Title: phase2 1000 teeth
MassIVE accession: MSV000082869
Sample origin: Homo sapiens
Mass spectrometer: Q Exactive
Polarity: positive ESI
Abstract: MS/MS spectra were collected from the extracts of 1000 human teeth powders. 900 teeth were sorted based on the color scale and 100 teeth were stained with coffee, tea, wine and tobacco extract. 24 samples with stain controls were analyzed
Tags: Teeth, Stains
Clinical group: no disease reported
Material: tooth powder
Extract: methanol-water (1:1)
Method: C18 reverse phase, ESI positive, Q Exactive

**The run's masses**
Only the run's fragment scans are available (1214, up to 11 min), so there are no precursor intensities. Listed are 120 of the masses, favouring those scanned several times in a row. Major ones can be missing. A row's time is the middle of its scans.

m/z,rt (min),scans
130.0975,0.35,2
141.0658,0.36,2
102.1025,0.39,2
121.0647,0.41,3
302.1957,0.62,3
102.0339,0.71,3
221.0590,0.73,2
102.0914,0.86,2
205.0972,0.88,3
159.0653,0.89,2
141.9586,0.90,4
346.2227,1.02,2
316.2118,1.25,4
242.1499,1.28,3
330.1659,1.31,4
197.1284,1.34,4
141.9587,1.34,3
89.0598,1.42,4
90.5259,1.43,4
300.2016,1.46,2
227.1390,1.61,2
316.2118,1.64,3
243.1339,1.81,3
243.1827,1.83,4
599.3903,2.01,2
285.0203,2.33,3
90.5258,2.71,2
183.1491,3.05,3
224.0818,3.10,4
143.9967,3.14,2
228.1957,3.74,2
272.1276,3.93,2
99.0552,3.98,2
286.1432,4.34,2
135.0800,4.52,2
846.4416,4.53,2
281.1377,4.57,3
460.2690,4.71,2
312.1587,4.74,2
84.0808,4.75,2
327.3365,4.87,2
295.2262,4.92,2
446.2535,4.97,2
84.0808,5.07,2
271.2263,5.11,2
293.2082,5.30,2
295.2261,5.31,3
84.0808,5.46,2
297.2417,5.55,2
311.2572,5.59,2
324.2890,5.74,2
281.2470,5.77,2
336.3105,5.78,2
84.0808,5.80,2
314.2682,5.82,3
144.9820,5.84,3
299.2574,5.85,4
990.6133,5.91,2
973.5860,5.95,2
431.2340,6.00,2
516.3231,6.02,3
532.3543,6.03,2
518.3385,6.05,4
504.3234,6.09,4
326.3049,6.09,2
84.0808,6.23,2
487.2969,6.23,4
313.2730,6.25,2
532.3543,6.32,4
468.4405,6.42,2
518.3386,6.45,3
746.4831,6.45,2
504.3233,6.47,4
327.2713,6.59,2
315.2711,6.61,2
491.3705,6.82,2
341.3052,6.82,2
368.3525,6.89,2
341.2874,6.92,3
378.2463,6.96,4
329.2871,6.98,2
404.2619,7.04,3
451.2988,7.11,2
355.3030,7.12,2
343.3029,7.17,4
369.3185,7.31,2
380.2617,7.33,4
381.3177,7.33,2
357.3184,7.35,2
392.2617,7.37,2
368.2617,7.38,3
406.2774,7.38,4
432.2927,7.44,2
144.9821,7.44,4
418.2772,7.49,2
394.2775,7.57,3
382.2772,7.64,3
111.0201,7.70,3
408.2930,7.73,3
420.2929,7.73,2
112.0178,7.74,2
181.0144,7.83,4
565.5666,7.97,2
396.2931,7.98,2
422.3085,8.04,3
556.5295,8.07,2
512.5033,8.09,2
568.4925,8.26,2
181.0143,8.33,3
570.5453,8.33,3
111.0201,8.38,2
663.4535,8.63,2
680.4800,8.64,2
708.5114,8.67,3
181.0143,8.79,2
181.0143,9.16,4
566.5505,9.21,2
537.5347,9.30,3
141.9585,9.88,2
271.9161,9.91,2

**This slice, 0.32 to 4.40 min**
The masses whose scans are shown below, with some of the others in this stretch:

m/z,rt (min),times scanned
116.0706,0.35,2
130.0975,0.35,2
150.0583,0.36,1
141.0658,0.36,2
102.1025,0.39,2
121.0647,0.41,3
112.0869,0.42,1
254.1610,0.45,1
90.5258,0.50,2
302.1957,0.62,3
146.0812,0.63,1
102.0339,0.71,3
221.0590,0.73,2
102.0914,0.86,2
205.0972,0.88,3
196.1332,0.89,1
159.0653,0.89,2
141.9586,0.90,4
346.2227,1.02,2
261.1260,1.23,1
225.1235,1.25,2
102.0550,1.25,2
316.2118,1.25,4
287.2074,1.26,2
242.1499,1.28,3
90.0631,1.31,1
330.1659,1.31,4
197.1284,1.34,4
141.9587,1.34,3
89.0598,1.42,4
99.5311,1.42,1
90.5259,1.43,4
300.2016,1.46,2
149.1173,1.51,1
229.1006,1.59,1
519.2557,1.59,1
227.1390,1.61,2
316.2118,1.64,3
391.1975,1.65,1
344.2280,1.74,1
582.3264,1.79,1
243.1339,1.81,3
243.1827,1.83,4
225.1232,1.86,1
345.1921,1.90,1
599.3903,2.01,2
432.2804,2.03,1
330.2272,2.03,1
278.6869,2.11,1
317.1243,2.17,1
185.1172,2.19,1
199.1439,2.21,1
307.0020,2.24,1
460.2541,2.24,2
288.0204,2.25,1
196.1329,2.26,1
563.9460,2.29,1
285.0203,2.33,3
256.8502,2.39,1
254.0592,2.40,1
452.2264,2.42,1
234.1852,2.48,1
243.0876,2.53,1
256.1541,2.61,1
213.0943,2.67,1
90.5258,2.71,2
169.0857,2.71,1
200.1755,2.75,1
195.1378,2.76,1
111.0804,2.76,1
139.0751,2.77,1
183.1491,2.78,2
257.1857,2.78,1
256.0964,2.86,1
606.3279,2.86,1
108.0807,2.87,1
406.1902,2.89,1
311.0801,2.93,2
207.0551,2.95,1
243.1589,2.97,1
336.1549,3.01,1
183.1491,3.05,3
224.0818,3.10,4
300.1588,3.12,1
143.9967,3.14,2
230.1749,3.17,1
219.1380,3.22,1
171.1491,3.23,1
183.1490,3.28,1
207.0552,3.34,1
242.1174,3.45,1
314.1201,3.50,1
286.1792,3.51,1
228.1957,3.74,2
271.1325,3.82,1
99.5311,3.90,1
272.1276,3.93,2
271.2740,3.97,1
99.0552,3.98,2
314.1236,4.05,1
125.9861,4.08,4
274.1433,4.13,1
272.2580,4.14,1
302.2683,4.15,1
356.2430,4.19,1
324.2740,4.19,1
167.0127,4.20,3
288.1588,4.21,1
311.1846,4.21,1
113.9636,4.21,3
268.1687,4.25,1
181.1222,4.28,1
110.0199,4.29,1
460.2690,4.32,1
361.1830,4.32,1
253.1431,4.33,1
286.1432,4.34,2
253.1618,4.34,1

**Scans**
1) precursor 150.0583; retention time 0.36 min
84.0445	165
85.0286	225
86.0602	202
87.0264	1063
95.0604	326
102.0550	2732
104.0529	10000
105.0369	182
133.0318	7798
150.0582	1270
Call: Best structure, with high confidence: Methionine, CSCCC(N)C(=O)O (C5H11NO2S, [M+H]+). Likely class: Carboxylic acids and derivatives.
Peak assignments:
  m/z 150.0582 C5H12NO2S+ precursor
  m/z 133.0318 C5H9O2S+
  m/z 104.0529 C4H10NS+
  m/z 102.0550 C4H8NO2+
  m/z 87.0264 C4H7S+
Ranked candidates for C5H11NO2S [M+H]+:
  Methionine, CSCCC(N)C(=O)O: 91%
  none of these: 9%

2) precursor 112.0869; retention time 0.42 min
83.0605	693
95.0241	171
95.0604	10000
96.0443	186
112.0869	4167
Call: Best structure, with high confidence: Histamine, NCCc1c[nH]cn1 (C5H9N3, [M+H]+). Likely class: Organonitrogen compounds.
Peak assignments:
  m/z 112.0869 C5H10N3+ precursor
  m/z 95.0604 C5H7N2+
  m/z 83.0605 C4H7N2+
Ranked candidates for C5H9N3 [M+H]+:
  Histamine, NCCc1c[nH]cn1: 97%
  none of these: 3%

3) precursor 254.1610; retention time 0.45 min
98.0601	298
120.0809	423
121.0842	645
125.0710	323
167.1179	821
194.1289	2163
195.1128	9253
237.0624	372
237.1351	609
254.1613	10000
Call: Ion formula C11H20N5O2+; adduct and structure open. Likely class: Carboxylic acids and derivatives.
Peak assignments:
  m/z 254.1613 C11H20N5O2+ precursor
  m/z 237.1351 C11H17N4O2+
  m/z 195.1128 C10H15N2O2+
  m/z 194.1289 C10H16N3O+
  m/z 167.1179 C9H15N2O+
  m/z 120.0809 C8H10N+

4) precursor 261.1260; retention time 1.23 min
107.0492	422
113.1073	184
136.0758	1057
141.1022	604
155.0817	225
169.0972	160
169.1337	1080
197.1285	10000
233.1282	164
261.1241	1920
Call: Likely formula C11H20N2O3S ([M+H]+, ion C11H21N2O3S+). Likely class: Carboxylic acids and derivatives.
Peak assignments:
  m/z 261.1241 C11H21N2O3S+ precursor
  m/z 197.1285 C10H17N2O2+
  m/z 169.1337 C9H17N2O+
  m/z 141.1022 C7H13N2O+
  m/z 136.0758 C8H10NO+
  m/z 107.0492 C7H7O+

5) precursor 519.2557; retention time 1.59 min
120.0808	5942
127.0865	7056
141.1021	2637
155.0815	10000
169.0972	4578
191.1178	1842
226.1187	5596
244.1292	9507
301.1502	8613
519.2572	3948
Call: Likely formula C24H34N6O7 ([M+H]+, ion C24H35N6O7+). Likely class: Polypeptides.
Peak assignments:
  m/z 519.2572 C24H35N6O7+ precursor
  m/z 301.1502 C12H21N4O5+
  m/z 244.1292 C10H18N3O4+
  m/z 226.1187 C10H16N3O3+
  m/z 191.1178 C11H15N2O+
  m/z 169.0972 C8H13N2O2+
  m/z 155.0815 C7H11N2O2+
  m/z 141.1021 C7H13N2O+
  m/z 127.0865 C6H11N2O+
  m/z 120.0808 C8H10N+
Ranked candidates for C24H34N6O7 [M+H]+:
  CC(NC(=O)C(N)Cc1ccccc1)C(=O)NCC(=O)N1CCCC1C(=O)NC(C)C(=O)NCC(=O)O (in silico): 22%
  none of these: 78%

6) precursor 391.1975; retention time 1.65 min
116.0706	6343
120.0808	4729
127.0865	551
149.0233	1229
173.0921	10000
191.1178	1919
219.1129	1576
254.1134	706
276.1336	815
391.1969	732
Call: Likely formula C19H26N4O5 ([M+H]+, ion C19H27N4O5+). Likely class: Polypeptides.
Peak assignments:
  m/z 391.1969 C19H27N4O5+ precursor
  m/z 276.1336 C14H18N3O3+
  m/z 254.1134 C11H16N3O4+
  m/z 219.1129 C12H15N2O2+
  m/z 191.1178 C11H15N2O+
  m/z 173.0921 C7H13N2O3+
  m/z 149.0233 C8H5O3+
  m/z 127.0865 C6H11N2O+
  m/z 120.0808 C8H10N+
  m/z 116.0706 C5H10NO2+
Ranked candidates for C19H26N4O5 [M+H]+:
  CC(NC(=O)C(N)Cc1ccccc1)C(=O)NCC(=O)N1CCCC1C(=O)O (in silico): 22%
  none of these: 78%

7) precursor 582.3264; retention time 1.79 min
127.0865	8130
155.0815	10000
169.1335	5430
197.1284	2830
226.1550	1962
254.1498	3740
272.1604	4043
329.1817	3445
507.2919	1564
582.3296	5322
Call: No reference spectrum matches. No formula scored well. By mass alone: 169.1335 C9H17N2O+, 155.0815 C7H11N2O2+, 127.0865 C6H11N2O+.

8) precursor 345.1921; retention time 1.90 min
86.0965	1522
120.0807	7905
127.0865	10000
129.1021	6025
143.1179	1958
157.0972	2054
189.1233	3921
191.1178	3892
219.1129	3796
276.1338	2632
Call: Best ion formula, uncertain: C18H25N4O3+. This ion alone may not settle the call.
Peak assignments:
  m/z 276.1338 C14H18N3O3+
  m/z 219.1129 C12H15N2O2+
  m/z 191.1178 C11H15N2O+
  m/z 189.1233 C8H17N2O3+
  m/z 157.0972 C7H13N2O2+
  m/z 143.1179 C7H15N2O+
  m/z 129.1021 C6H13N2O+
  m/z 127.0865 C6H11N2O+
  m/z 120.0807 C8H10N+
  m/z 86.0965 C5H12N+

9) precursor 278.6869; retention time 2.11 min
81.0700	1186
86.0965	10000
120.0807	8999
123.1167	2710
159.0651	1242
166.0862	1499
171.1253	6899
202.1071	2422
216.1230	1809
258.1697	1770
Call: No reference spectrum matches. No formula scored well.

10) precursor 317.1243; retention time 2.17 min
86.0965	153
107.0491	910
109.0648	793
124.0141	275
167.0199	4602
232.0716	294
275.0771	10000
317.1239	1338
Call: Likely formula C15H16N4O4 ([M+H]+, ion C15H17N4O4+).
Peak assignments:
  m/z 317.1239 C15H17N4O4+ precursor
  m/z 275.0771 C12H11N4O4+
  m/z 167.0199 C5H3N4O3+
  m/z 109.0648 C7H9O+
  m/z 107.0491 C7H7O+

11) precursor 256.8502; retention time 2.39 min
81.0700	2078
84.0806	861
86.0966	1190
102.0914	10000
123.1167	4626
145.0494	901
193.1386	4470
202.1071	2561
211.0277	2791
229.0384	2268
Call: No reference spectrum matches. No formula scored well.

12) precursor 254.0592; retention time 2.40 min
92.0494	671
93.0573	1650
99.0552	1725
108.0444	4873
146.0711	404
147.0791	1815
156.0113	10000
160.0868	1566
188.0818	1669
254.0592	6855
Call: Likely formula C10H11N3O3S ([M+H]+, ion C10H12N3O3S+). Likely class: Benzene and substituted derivatives.
Peak assignments:
  m/z 254.0592 C10H12N3O3S+ precursor
  m/z 188.0818 C10H10N3O+
  m/z 160.0868 C9H10N3+
  m/z 156.0113 C6H6NO2S+
  m/z 147.0791 C8H9N3+•
  m/z 146.0711 C8H8N3+
  m/z 108.0444 C6H6NO+
  m/z 99.0552 C4H7N2O+
  m/z 93.0573 C6H7N+•
  m/z 92.0494 C6H6N+

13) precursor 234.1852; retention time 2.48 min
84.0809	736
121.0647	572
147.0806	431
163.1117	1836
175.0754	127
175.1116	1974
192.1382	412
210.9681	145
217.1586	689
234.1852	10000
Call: Likely formula C15H23NO ([M+H]+, ion C15H24NO+).
Peak assignments:
  m/z 234.1852 C15H24NO+ precursor
  m/z 217.1586 C15H21O+
  m/z 192.1382 C12H18NO+
  m/z 175.1116 C12H15O+
  m/z 163.1117 C11H15O+
  m/z 147.0806 C10H11O+
  m/z 121.0647 C8H9O+
  m/z 84.0809 C5H10N+

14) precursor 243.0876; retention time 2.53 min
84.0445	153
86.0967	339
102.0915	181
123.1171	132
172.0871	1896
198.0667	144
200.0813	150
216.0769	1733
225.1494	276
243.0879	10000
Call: [M+H]+ of C12H10N4O2, probably lumichrome, Cc1cc2nc3[nH]c(=O)[nH]c(=O)c3nc2cc1C. Likely class: Pteridines and derivatives.
Peak assignments:
  m/z 243.0879 C12H11N4O2+ precursor
  m/z 216.0769 C11H10N3O2+
  m/z 200.0813 C11H10N3O+
  m/z 198.0667 C11H8N3O+
  m/z 172.0871 C10H10N3+
  m/z 84.0445 C4H6NO+
Ranked candidates for C12H10N4O2 [M+H]+:
  lumichrome, Cc1cc2nc3[nH]c(=O)[nH]c(=O)c3nc2cc1C: 90%
  none of these: 10%

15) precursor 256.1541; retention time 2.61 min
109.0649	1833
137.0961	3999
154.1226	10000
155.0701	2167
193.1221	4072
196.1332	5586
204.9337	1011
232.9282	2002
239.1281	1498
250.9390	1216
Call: Ion formula C13H22NO4+; adduct and structure open.
Peak assignments:
  m/z 239.1281 C13H19O4+
  m/z 196.1332 C11H18NO2+
  m/z 193.1221 C12H17O2+
  m/z 155.0701 C8H11O3+
  m/z 154.1226 C9H16NO+
  m/z 137.0961 C9H13O+
  m/z 109.0649 C7H9O+

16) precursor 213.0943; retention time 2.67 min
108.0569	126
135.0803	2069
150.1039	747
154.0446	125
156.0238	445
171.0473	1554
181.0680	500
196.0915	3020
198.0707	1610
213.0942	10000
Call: Likely formula C11H16O2S ([M+H]+, ion C11H17O2S+).
Peak assignments:
  m/z 213.0942 C11H17O2S+ precursor
  m/z 198.0707 C10H14O2S+•
  m/z 196.0915 C11H16OS+•
  m/z 181.0680 C10H13OS+
  m/z 171.0473 C8H11O2S+
  m/z 156.0238 C7H8O2S+•
  m/z 150.1039 C10H14O+•
  m/z 135.0803 C9H11O+

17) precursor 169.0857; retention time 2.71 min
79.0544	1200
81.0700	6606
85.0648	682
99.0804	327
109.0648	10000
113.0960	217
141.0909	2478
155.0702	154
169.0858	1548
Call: Ion formula C9H13O3+; adduct and structure open.
Peak assignments:
  m/z 169.0858 C9H13O3+ precursor
  m/z 141.0909 C8H13O2+
  m/z 109.0648 C7H9O+
  m/z 85.0648 C5H9O+
  m/z 81.0700 C6H9+
  m/z 79.0544 C6H7+

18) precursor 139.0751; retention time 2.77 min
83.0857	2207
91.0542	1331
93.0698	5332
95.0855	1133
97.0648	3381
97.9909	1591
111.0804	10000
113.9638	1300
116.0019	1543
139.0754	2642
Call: Ion formula C8H11O2+; adduct and structure open.
Peak assignments:
  m/z 139.0754 C8H11O2+ precursor
  m/z 111.0804 C7H11O+
  m/z 97.0648 C6H9O+
  m/z 95.0855 C7H11+
  m/z 93.0698 C7H9+
  m/z 91.0542 C7H7+
  m/z 83.0857 C6H11+

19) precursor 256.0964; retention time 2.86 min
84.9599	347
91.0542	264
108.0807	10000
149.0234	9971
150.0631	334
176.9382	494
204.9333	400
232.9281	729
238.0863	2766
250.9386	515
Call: Likely formula C15H13NO3 ([M+H]+, ion C15H14NO3+). Likely class: Benzene and substituted derivatives.
Peak assignments:
  m/z 238.0863 C15H12NO2+
  m/z 149.0234 C8H5O3+
  m/z 108.0807 C7H10N+
Ranked candidates for C15H13NO3 [M+H]+:
  N-m-Tolylphthalamic acid, Cc1cccc(NC(=O)c2ccccc2C(=O)O)c1: 9%
  2-[(4-methylphenyl)carbamoyl]benzoic acid, Cc1ccc(NC(=O)c2ccccc2C(=O)O)cc1: 5%
  none of these: 86%

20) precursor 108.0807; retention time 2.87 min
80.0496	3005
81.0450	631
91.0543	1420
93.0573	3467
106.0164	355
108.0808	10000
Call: Ion formula C7H10N+; adduct and structure open.
Peak assignments:
  m/z 108.0808 C7H10N+ precursor
  m/z 93.0573 C6H7N+•
  m/z 91.0543 C7H7+
  m/z 80.0496 C5H6N+

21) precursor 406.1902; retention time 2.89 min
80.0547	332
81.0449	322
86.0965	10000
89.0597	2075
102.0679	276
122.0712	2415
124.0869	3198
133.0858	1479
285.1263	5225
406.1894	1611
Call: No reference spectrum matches. No formula scored well. By mass alone: 133.0858 C6H13O3+, 124.0869 C6H10N3+, 122.0712 C6H8N3+, 89.0597 C4H9O2+, 86.0965 C5H12N+. Often a marker: 89.0597 (polyethylene glycol unit), 86.0965 (leucine or isoleucine immonium); isomers are possible.

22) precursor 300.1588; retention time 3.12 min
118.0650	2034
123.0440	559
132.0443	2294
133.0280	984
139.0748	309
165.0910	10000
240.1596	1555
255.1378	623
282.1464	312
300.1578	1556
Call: Ion formula C18H22NO3+; adduct and structure open.
Peak assignments:
  m/z 300.1578 C18H22NO3+ precursor
  m/z 255.1378 C17H19O2+
  m/z 165.0910 C10H13O2+
  m/z 133.0280 C8H5O2+
  m/z 132.0443 C8H6NO+
  m/z 123.0440 C7H7O2+
  m/z 118.0650 C8H8N+

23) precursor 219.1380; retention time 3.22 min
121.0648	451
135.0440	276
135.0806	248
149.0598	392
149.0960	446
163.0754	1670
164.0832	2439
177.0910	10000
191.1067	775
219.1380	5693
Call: Ion formula C14H19O2+; adduct and structure open.
Peak assignments:
  m/z 219.1380 C14H19O2+ precursor
  m/z 191.1067 C12H15O2+
  m/z 177.0910 C11H13O2+
  m/z 164.0832 C10H12O2+•
  m/z 163.0754 C10H11O2+
  m/z 149.0960 C10H13O+
  m/z 121.0648 C8H9O+
Ranked candidates for C14H18O2 [M+H]+:
  2,2,7,7-tetramethyl-3,6-dihydrofuro[3,2-g][1]benzofuran, CC1(C)Cc2ccc3c(c2O1)OC(C)(C)C3: 12%
  3,8-dimethyl-2,3,4,7,8,9-hexahydropyrano[2,3-g]chromene, CC1COc2cc3c(cc2C1)OCC(C)C3: 5%
  2,2-dimethyl-7-(2-methylprop-2-enoxy)-3H-1-benzofuran, C=C(C)COc1cccc2c1OC(C)(C)C2: 4%
  none of these: 79%

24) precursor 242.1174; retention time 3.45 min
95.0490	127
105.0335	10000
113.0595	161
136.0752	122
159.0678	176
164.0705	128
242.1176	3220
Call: Ion formula C15H16NO2+; adduct and structure open.
Peak assignments:
  m/z 242.1176 C15H16NO2+ precursor
  m/z 105.0335 C7H5O+

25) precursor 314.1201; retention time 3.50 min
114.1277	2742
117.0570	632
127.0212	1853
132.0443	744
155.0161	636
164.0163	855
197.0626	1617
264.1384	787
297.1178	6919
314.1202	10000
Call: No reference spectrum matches. Tentative formulas, best first: C18H20NO2S+, score 0.76. If right, neutral C18H19NO2S, [M+H]+. Assuming C18H20NO2S+: fragments: 264.1384 C18H18NO+, 197.0626 C10H13O2S+, 164.0163 C8H6NOS+, 155.0161 C7H7O2S+, 132.0443 C8H6NO+, 127.0212 C6H7OS+.

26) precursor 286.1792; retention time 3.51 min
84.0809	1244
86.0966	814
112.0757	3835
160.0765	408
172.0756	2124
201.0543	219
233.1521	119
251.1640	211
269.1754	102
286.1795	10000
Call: Best ion formula, uncertain: C18H24NO2+. This scan alone may not settle the call.
Peak assignments:
  m/z 286.1795 C18H24NO2+ precursor
  m/z 172.0756 C11H10NO+
  m/z 160.0765 C10H10NO+
  m/z 112.0757 C6H10NO+
  m/z 86.0966 C5H12N+
  m/z 84.0809 C5H10N+

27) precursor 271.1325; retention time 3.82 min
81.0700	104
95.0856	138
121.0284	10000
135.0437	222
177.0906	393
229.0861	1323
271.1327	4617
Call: Ion formula C17H19O3+; adduct and structure open. Likely class: Benzene and substituted derivatives.
Peak assignments:
  m/z 271.1327 C17H19O3+ precursor
  m/z 229.0861 C14H13O3+
  m/z 121.0284 C7H5O2+

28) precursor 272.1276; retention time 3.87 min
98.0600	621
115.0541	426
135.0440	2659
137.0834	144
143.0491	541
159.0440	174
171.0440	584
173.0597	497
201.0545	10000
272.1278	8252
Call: [M+H]+, C16H17NO3, O=C(C=CC=Cc1ccc2c(c1)OCO2)N1CCCC1, Piperyline [level 2] Isomers are not excluded. Class: Organoheterocyclic compounds > Benzodioxoles.
Peak assignments:
  m/z 272.1278 C16H18NO3+ precursor
  m/z 201.0545 C12H9O3+
  m/z 173.0597 C11H9O2+
  m/z 171.0440 C11H7O2+
  m/z 159.0440 C10H7O2+
  m/z 143.0491 C10H7O+
  m/z 135.0440 C8H7O2+
  m/z 115.0541 C9H7+
  m/z 98.0600 C5H8NO+

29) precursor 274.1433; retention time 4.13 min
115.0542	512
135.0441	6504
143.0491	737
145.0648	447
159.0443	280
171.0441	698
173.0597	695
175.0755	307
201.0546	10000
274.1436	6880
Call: Neutral formula C16H19NO3 ([M+H]+); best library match Piperlonguminine, SMILES CC(C)CNC(=O)C=CC=Cc1ccc2c(c1)OCO2. Compound class: Benzodioxoles.
Peak assignments:
  m/z 274.1436 C16H20NO3+ precursor
  m/z 201.0546 C12H9O3+
  m/z 175.0755 C11H11O2+
  m/z 173.0597 C11H9O2+
  m/z 171.0441 C11H7O2+
  m/z 159.0443 C10H7O2+
  m/z 145.0648 C10H9O+
  m/z 143.0491 C10H7O+
  m/z 135.0441 C8H7O2+
  m/z 115.0542 C9H7+

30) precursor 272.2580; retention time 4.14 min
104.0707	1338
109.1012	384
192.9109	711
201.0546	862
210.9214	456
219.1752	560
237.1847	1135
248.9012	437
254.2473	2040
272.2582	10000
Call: Ion formula C16H34NO2+; adduct and structure open.

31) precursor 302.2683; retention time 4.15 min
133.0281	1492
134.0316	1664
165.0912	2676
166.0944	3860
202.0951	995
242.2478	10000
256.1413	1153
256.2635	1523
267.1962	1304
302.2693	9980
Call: Best ion formula, uncertain: C17H36NO3+.

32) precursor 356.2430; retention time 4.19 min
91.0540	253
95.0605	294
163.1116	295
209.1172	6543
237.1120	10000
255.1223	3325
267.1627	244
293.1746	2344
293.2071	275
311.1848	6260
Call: Likely formula C19H30O5 ([M+NH4]+, ion C19H34NO5+).
Peak assignments:
  m/z 311.1848 C17H27O5+
  m/z 293.1746 C17H25O4+
  m/z 255.1223 C13H19O5+
  m/z 209.1172 C12H17O3+

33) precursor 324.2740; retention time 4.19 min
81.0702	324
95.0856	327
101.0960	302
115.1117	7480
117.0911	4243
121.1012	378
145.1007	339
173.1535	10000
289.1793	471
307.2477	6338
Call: Likely formula C16H34O5 ([M+NH4]+, ion C16H38NO5+). Likely class: Organooxygen compounds.
Peak assignments:
  m/z 307.2477 C16H35O5+
  m/z 173.1535 C10H21O2+
  m/z 117.0911 C6H13O2+
  m/z 115.1117 C7H15O+
Ranked candidates for C16H34O5 [M+NH4]+:
  CCCCOCC(C)OCC(C)OCC(C)OCC(C)O: 45%
  3-[3-[3-(3-butoxypropoxy)propoxy]propoxy]propan-1-ol, CCCCOCCCOCCCOCCCOCCCO: 16%
  2-[2-[2-(2-butoxypropoxy)propoxy]propoxy]propan-1-ol, CCCCOC(C)COC(C)COC(C)COC(C)CO: 4%
  none of these: 35%

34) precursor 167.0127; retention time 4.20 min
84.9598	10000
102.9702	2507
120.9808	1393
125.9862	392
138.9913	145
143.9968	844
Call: Likely inorganic or metal-containing ion.

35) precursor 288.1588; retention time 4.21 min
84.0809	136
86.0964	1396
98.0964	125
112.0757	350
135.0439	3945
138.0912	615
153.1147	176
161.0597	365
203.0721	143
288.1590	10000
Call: Putatively Piperanine (C17H21NO3, [M+H]+): O=C(C=CCCc1ccc2c(c1)OCO2)N1CCCCC1. Belongs to Organoheterocyclic compounds / Benzodioxoles.
Peak assignments:
  m/z 288.1590 C17H22NO3+ precursor
  m/z 161.0597 C10H9O2+
  m/z 138.0912 C8H12NO+
  m/z 135.0439 C8H7O2+ methylenedioxybenzyl or methoxybenzoyl
  m/z 112.0757 C6H10NO+
  m/z 98.0964 C6H12N+
  m/z 86.0964 C5H12N+
  m/z 84.0809 C5H10N+ tetrahydropyridinium (piperidine type)

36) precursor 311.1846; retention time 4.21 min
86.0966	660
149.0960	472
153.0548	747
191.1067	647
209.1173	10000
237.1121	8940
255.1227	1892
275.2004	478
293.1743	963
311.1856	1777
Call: Best ion formula, uncertain: C17H27O5+.
Peak assignments:
  m/z 311.1856 C17H27O5+ precursor
  m/z 293.1743 C17H25O4+
  m/z 255.1227 C13H19O5+
  m/z 237.1121 C13H17O4+
  m/z 209.1173 C12H17O3+
  m/z 191.1067 C12H15O2+
  m/z 153.0548 C8H9O3+
  m/z 149.0960 C10H13O+

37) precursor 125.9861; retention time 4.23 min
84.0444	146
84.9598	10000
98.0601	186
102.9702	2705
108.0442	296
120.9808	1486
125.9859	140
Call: Probably not a sample metabolite as such: calcium adduct ion, CaC3H4NO2+.

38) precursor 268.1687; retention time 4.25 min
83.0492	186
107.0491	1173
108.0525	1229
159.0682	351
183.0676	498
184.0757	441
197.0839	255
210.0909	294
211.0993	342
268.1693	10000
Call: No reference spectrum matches. No formula scored well. By mass alone: 107.0491 C7H7O+, 83.0492 C5H7O+.

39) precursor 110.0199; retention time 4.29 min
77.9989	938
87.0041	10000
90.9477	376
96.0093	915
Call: Likely inorganic or metal-containing ion.

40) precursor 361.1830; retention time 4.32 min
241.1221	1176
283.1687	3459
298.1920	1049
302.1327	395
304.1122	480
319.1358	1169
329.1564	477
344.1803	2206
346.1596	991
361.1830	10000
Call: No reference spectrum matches. Tentative formulas, best first: C21H29O3S+, score 0.87. Assuming C21H29O3S+: assigned ions: 329.1564 C20H25O2S+, 319.1358 C18H23O3S+, 283.1687 C19H23O2+, 241.1221 C16H17O2+. Precursor loses CH4O to 329.1564, C3H6 to 319.1358.

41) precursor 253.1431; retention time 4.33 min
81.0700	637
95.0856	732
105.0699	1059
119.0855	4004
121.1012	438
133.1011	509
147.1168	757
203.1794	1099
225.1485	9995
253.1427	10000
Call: Likely formula C14H20O4 ([M+H]+, ion C14H21O4+).
Peak assignments:
  m/z 253.1427 C14H21O4+ precursor
  m/z 225.1485 C13H21O3+
  m/z 147.1168 C11H15+
  m/z 133.1011 C10H13+
  m/z 121.1012 C9H13+
  m/z 119.0855 C9H11+
  m/z 105.0699 C8H9+
  m/z 95.0856 C7H11+
  m/z 81.0700 C6H9+

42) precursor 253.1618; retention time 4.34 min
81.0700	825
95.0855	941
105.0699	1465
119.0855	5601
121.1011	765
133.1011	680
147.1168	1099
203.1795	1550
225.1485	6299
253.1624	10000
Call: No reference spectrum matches. No formula scored well. By mass alone: 147.1168 C11H15+, 133.1011 C10H13+, 121.1011 C9H13+, 119.0855 C9H11+, 105.0699 C8H9+, 95.0855 C7H11+, 81.0700 C6H9+.

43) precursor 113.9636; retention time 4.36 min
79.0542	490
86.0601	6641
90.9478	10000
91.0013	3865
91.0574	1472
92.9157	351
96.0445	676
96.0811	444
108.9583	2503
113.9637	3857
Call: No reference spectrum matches. No formula scored well.

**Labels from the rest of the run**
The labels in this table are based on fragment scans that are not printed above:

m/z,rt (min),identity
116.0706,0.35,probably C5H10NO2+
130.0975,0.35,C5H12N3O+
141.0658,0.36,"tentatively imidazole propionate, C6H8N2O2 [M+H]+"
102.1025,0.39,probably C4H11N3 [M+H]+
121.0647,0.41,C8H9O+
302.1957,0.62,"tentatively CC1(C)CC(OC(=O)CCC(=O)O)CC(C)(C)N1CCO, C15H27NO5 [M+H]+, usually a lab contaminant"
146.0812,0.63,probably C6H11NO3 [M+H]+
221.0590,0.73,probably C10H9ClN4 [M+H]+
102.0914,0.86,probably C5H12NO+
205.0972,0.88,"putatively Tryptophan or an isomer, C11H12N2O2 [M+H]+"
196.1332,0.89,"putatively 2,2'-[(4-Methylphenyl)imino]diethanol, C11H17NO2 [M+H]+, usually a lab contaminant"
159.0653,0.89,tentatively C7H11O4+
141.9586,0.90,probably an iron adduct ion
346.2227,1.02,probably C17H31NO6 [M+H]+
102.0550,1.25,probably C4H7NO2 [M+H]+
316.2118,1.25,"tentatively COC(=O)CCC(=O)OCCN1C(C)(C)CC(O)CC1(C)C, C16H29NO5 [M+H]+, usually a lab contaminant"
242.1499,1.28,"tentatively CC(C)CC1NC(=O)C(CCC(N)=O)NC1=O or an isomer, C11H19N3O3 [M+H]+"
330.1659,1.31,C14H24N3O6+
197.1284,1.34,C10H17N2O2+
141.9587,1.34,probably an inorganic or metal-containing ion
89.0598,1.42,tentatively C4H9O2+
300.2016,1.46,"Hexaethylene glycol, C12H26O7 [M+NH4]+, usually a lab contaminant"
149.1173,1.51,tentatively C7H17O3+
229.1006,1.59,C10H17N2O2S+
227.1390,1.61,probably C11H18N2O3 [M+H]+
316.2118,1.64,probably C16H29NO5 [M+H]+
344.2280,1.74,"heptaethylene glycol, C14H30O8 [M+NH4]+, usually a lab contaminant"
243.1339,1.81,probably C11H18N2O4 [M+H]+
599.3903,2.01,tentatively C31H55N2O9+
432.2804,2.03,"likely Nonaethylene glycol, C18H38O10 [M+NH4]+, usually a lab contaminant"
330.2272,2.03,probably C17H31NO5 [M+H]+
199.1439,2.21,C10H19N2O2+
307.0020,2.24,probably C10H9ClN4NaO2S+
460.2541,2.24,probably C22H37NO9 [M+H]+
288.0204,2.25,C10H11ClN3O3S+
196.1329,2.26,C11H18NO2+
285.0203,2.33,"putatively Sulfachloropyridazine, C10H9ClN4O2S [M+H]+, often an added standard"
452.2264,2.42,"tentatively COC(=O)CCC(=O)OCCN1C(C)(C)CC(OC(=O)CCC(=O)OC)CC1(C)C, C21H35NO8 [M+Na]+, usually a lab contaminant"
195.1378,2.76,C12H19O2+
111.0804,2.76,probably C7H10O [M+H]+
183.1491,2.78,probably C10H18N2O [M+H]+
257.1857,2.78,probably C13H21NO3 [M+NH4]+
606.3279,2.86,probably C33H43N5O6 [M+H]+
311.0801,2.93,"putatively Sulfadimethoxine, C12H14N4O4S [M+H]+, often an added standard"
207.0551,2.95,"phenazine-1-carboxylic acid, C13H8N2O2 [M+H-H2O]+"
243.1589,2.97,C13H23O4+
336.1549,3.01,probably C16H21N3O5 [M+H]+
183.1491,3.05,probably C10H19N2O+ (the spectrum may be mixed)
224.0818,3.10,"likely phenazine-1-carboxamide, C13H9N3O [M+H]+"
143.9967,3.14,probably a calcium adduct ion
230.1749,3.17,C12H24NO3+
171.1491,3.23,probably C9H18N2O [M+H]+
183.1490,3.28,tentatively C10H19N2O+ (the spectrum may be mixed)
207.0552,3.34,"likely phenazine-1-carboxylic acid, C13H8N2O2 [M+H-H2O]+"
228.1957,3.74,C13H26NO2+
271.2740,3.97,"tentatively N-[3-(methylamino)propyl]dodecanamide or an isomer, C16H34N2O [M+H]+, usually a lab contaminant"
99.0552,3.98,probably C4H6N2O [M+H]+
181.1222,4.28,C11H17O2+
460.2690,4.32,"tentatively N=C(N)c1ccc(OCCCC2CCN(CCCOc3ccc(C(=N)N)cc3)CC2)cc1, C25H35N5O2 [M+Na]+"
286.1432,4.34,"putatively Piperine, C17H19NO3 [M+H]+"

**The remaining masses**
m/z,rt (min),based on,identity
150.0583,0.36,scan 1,"Methionine, C5H11NO2S [M+H]+"
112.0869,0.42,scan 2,"Histamine, C5H9N3 [M+H]+"
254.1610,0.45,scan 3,C11H20N5O2+
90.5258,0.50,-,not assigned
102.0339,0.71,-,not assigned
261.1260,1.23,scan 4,probably C11H20N2O3S [M+H]+
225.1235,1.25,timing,probably [M+H-NH3]+ of the molecule that gives 242.1499 (tentatively CC(C)CC1NC(=O)C(CCC(N)=O)NC1=O or an isomer)
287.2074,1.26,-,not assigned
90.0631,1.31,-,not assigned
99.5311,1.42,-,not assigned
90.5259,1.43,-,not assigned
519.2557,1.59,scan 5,probably C24H34N6O7 [M+H]+
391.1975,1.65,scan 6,probably C19H26N4O5 [M+H]+
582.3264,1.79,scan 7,not assigned
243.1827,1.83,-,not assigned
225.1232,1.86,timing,probably [M+H-H2O]+ of the molecule that gives 243.1339 (C11H18N2O4)
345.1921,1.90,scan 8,tentatively C18H25N4O3+
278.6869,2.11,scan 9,not assigned
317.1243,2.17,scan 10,probably C15H16N4O4 [M+H]+
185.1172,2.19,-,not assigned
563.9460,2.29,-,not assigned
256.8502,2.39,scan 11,not assigned
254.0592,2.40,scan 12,probably C10H11N3O3S [M+H]+
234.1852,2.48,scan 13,probably C15H23NO [M+H]+
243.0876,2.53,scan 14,"likely lumichrome, C12H10N4O2 [M+H]+"
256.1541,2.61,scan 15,C13H22NO4+
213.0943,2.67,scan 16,probably C11H16O2S [M+H]+
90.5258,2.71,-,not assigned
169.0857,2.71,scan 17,C9H13O3+
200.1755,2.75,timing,probably [M+NH4]+ of the molecule that gives 183.1491 (C10H18N2O)
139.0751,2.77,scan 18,C8H11O2+
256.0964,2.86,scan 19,probably C15H13NO3 [M+H]+
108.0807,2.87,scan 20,C7H10N+
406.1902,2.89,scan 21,not assigned
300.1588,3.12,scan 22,C18H22NO3+
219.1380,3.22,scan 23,C14H19O2+
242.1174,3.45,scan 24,C15H16NO2+
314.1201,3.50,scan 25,not assigned
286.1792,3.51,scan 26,tentatively C18H24NO2+
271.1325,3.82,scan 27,C17H19O3+
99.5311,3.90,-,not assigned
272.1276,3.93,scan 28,"putatively Piperyline, C16H17NO3 [M+H]+"
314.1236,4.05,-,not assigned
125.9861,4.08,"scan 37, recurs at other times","probably a calcium adduct ion (perhaps background, or a peak's tail)"
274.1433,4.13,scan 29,"putatively Piperlonguminine, C16H19NO3 [M+H]+"
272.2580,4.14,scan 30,probably C16H34NO2+
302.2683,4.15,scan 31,tentatively C17H36NO3+
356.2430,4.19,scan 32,probably C19H30O5 [M+NH4]+
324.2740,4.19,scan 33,probably C16H34O5 [M+NH4]+
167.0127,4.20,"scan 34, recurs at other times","probably an inorganic or metal-containing ion (perhaps background, or a peak's tail)"
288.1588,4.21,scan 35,"putatively Piperanine, C17H21NO3 [M+H]+"
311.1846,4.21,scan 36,tentatively C17H27O5+
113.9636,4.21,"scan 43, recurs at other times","not assigned (perhaps background, or a peak's tail)"
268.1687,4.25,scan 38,not assigned
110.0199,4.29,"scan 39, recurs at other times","probably an inorganic or metal-containing ion (perhaps background, or a peak's tail)"
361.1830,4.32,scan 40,not assigned
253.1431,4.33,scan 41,probably C14H20O4 [M+H]+
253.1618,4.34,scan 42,not assigned

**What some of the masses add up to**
- At 1.28 min, 2 masses probably come from one molecule, tentatively CC(C)CC1NC(=O)C(CCC(N)=O)NC1=O or an isomer (C11H19N3O3): 242.1499 [M+H]+ and 225.1235 [M+H-NH3]+.
- At 1.81 min, 2 masses probably come from one molecule, C11H18N2O4: 243.1339 [M+H]+ and 225.1232 [M+H-H2O]+.
- At 2.78 min, 2 masses probably come from one molecule, C10H18N2O: 183.1491 [M+H]+ and 200.1755 [M+NH4]+.